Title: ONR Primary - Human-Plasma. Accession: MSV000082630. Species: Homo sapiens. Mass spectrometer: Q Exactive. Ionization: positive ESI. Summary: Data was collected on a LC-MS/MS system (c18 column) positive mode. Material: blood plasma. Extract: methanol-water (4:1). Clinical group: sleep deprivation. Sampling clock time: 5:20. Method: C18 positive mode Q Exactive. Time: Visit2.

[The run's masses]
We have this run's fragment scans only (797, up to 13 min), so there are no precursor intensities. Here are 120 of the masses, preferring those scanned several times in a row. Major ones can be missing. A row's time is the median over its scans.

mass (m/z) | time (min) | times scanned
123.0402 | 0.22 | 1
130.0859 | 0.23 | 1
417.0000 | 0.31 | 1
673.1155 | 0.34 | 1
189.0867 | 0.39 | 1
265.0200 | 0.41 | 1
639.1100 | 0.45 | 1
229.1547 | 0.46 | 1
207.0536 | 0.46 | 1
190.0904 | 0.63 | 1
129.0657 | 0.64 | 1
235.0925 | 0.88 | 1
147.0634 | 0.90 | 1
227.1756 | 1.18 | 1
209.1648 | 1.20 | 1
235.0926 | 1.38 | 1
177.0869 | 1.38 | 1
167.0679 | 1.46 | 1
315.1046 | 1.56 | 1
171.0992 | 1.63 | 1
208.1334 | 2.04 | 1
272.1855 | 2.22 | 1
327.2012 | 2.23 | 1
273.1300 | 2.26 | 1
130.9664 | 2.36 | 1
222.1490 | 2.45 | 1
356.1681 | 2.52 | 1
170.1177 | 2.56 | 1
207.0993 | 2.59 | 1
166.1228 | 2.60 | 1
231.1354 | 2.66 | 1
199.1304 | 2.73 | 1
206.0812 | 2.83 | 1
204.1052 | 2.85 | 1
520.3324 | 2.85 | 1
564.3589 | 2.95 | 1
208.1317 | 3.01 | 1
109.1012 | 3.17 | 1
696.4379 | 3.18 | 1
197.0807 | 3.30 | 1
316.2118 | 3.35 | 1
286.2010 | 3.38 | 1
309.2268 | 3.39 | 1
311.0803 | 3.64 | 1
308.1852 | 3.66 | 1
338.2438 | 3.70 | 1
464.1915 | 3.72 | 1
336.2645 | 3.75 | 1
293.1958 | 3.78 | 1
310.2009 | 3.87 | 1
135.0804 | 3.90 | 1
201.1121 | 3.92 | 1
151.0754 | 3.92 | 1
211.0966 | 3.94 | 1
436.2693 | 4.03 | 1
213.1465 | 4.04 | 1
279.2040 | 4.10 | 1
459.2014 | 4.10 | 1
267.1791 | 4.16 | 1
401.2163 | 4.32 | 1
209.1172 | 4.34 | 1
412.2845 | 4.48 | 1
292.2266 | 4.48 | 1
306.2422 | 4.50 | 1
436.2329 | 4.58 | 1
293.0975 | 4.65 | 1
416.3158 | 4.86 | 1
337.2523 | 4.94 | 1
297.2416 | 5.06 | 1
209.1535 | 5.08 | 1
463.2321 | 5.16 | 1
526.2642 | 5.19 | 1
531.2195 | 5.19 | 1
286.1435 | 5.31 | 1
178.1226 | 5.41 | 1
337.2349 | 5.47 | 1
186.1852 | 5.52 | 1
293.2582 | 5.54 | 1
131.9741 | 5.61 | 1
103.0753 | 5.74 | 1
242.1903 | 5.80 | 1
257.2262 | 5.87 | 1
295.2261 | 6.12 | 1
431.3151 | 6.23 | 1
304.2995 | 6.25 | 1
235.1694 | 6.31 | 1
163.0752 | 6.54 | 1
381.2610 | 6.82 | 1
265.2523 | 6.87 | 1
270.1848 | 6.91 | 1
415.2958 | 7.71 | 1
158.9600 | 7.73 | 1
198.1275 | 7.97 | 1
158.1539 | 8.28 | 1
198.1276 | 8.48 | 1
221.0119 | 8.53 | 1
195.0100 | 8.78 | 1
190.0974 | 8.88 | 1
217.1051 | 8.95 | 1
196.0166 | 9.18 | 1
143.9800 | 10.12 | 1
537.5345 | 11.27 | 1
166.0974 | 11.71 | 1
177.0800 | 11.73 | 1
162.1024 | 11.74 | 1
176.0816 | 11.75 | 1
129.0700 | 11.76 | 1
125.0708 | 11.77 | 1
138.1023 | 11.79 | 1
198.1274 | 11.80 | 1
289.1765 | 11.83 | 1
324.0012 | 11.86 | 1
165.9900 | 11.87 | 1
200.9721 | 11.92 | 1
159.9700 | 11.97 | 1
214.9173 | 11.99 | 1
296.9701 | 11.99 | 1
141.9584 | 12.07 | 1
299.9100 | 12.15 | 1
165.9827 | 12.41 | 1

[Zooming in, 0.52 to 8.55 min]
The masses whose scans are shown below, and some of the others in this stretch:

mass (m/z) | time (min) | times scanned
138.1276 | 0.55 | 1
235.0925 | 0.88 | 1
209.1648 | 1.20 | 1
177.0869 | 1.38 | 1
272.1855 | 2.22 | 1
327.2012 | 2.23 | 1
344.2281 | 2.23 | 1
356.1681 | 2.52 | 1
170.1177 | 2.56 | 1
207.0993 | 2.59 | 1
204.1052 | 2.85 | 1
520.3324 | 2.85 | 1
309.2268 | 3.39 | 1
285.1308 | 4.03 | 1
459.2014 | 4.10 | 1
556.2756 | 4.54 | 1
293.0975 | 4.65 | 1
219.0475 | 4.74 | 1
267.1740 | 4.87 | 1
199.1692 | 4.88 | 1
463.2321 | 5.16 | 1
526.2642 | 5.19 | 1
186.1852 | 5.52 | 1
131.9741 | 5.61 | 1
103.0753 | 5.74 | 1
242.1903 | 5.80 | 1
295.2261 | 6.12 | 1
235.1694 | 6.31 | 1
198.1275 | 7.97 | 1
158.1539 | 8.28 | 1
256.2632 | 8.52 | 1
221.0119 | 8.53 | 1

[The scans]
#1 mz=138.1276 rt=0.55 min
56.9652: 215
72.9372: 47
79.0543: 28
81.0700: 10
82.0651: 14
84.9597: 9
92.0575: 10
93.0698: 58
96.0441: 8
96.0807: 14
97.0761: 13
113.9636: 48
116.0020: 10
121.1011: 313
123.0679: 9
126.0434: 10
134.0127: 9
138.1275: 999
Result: The ion is C9H16N+.
Peaks:
- m/z 79.0543 C6H7+ (loss of C3H9N)
- m/z 82.0651 C5H8N+ (loss of C4H8)
- m/z 93.0698 C7H9+ (loss of C2H7N)
- m/z 96.0807 C6H10N+ (loss of C3H6)
- m/z 121.1011 C9H13+ (loss of NH3)
- m/z 138.1275 precursor

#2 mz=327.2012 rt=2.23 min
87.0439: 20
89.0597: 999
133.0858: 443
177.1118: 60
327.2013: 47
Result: The ion is C14H31O8+. Class: Organooxygen compounds.
Peaks:
- m/z 89.0597 C4H9O2+
- m/z 133.0858 C6H13O3+
- m/z 177.1118 C8H17O4+
- m/z 327.2013 precursor

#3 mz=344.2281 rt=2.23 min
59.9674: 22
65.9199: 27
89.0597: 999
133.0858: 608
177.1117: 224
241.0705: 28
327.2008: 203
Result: C14H30O8, seen as [M+NH4]+; assigned to heptaethylene glycol, OCCOCCOCCOCCOCCOCCOCCO. Class: Organooxygen compounds.
Peaks:
- m/z 89.0597 C4H9O2+ from *CCOCCO
- m/z 133.0858 C6H13O3+ from *CCOCCOCCO
- m/z 177.1117 C8H17O4+ from *CCOCCOCCOCCO
- m/z 327.2008 C14H31O8+ (loss of NH3)
Candidates for C14H30O8 [M+NH4]+, with the chance of each:
- heptaethylene glycol, OCCOCCOCCOCCOCCOCCOCCO: 0.95
- other: 0.05

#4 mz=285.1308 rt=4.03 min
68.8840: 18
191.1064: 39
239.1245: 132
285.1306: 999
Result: The ion is C12H22NaO6+.
Peaks:
- m/z 191.1064 C12H15O2+
- m/z 239.1245 C11H20NaO4+ (loss of CH2O2)
- m/z 285.1306 precursor

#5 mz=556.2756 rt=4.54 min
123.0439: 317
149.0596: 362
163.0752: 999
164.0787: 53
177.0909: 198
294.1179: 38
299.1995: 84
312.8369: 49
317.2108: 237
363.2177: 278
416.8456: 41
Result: The ion is C27H42NO11+.
Peaks:
- m/z 123.0439 C7H7O2+
- m/z 149.0596 C9H9O2+
- m/z 163.0752 C10H11O2+
- m/z 177.0909 C11H13O2+
- m/z 299.1995 C20H27O2+
- m/z 317.2108 C20H29O3+
- m/z 363.2177 C24H29NO2+•

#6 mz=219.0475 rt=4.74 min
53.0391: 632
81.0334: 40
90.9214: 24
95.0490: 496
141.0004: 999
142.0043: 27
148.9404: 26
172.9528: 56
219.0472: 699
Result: The ion is C12H11O2S+. Class: Benzene and substituted derivatives.
Peaks:
- m/z 53.0391 C4H5+
- m/z 95.0490 C6H7O+
- m/z 141.0004 C6H5O2S+ (loss of C6H6)
- m/z 219.0472 precursor

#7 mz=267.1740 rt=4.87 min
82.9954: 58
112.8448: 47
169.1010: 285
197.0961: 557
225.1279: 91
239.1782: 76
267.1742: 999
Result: The ion is C19H23O+.
Peaks:
- m/z 169.1010 C13H13+ (loss of C6H10O)
- m/z 197.0961 C14H13O+ (loss of C5H10)
- m/z 225.1279 C16H17O+ (loss of C3H6)
- m/z 239.1782 C18H23+ (loss of CO)
- m/z 267.1742 precursor

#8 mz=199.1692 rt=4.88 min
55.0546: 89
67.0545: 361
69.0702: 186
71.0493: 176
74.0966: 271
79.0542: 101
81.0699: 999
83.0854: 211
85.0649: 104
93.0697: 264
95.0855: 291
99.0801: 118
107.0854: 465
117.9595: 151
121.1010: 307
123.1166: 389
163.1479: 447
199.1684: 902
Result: The ion is C12H23O2+.
Peaks:
- m/z 55.0546 C4H7+
- m/z 67.0545 C5H7+
- m/z 69.0702 C5H9+
- m/z 71.0493 C4H7O+
- m/z 79.0542 C6H7+
- m/z 81.0699 C6H9+
- m/z 83.0854 C6H11+
- m/z 85.0649 C5H9O+
- m/z 93.0697 C7H9+
- m/z 95.0855 C7H11+
- m/z 99.0801 C6H11O+
- m/z 107.0854 C8H11+
- m/z 121.1010 C9H13+
- m/z 123.1166 C9H15+ (loss of C3H8O2)
- m/z 163.1479 C12H19+ (loss of 2 H2O)
- m/z 199.1684 precursor

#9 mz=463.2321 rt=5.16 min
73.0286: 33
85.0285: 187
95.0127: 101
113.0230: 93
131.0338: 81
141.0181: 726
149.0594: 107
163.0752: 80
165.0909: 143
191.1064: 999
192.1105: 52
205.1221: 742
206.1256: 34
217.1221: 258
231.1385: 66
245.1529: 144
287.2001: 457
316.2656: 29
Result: The ion is C25H35O8+.
Peaks:
- m/z 85.0285 C4H5O2+
- m/z 95.0127 C5H3O2+
- m/z 113.0230 C5H5O3+
- m/z 131.0338 C5H7O4+
- m/z 141.0181 C6H5O4+
- m/z 149.0594 C9H9O2+
- m/z 163.0752 C10H11O2+
- m/z 165.0909 C10H13O2+
- m/z 191.1064 C12H15O2+
- m/z 205.1221 C13H17O2+
- m/z 217.1221 C14H17O2+
- m/z 231.1385 C15H19O2+
- m/z 245.1529 C16H21O2+
- m/z 287.2001 C19H27O2+

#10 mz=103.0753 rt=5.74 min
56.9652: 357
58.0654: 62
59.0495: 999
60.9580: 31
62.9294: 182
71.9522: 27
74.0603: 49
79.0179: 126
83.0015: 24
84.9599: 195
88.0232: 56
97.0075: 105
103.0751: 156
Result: The ion is C5H11O2+.
Peaks:
- m/z 59.0495 C3H7O+ (loss of C2H4O)
- m/z 103.0751 precursor
Candidates, with the chance of each:
- 2-(2-Methoxyethoxy)ethanol, COCCOCCO as [M+H-H2O]+: 0.14
- 2,4-Dimethyl-1,3-dioxolane, CC1COC(C)O1 as [M+H]+: 0.07
- other: 0.79

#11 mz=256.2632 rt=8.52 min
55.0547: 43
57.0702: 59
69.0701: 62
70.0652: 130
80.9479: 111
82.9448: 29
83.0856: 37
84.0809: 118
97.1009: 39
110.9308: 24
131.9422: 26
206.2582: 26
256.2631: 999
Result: The ion is C16H34NO+.
Peaks:
- m/z 55.0547 C4H7+
- m/z 57.0702 C4H9+
- m/z 69.0701 C5H9+
- m/z 70.0652 C4H8N+
- m/z 83.0856 C6H11+
- m/z 84.0809 C5H10N+
- m/z 97.1009 C7H13+
- m/z 256.2631 precursor

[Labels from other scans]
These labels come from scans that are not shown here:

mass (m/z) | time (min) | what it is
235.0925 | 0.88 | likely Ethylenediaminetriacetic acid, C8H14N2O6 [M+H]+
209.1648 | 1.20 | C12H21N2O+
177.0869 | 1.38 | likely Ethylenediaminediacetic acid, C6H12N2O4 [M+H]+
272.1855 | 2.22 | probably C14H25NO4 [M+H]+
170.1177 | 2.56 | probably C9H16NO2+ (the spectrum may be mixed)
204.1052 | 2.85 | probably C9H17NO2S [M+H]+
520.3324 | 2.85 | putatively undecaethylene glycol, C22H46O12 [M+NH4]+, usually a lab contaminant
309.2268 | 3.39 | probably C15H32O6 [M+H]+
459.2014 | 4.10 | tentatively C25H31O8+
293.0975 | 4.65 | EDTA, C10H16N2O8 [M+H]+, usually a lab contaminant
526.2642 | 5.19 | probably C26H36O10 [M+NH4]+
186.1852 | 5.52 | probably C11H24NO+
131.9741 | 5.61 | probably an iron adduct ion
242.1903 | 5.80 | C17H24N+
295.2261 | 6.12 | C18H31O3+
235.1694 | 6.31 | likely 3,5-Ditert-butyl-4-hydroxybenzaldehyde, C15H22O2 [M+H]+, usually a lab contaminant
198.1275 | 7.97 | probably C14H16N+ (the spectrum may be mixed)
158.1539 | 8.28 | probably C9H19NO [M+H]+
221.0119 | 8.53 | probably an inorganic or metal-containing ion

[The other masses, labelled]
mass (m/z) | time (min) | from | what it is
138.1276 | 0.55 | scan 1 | C9H16N+
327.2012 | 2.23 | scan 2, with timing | probably [M+H]+ of the molecule that gives 344.2281 (heptaethylene glycol), usually a lab contaminant
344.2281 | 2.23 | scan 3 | heptaethylene glycol, C14H30O8 [M+NH4]+, usually a lab contaminant
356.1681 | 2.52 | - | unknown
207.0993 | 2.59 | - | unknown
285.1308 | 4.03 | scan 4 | C12H22NaO6+
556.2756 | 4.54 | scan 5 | C27H42NO11+
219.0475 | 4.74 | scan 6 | C12H11O2S+
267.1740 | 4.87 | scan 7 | C19H23O+
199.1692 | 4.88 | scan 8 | C12H23O2+
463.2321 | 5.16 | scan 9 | C25H35O8+
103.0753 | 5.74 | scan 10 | C5H11O2+
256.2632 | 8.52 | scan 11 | C16H34NO+

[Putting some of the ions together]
- At 2.23 min, 2 masses probably come from one molecule, heptaethylene glycol (C14H30O8), usually a lab contaminant: 344.2281 [M+NH4]+ and 327.2012 [M+H]+.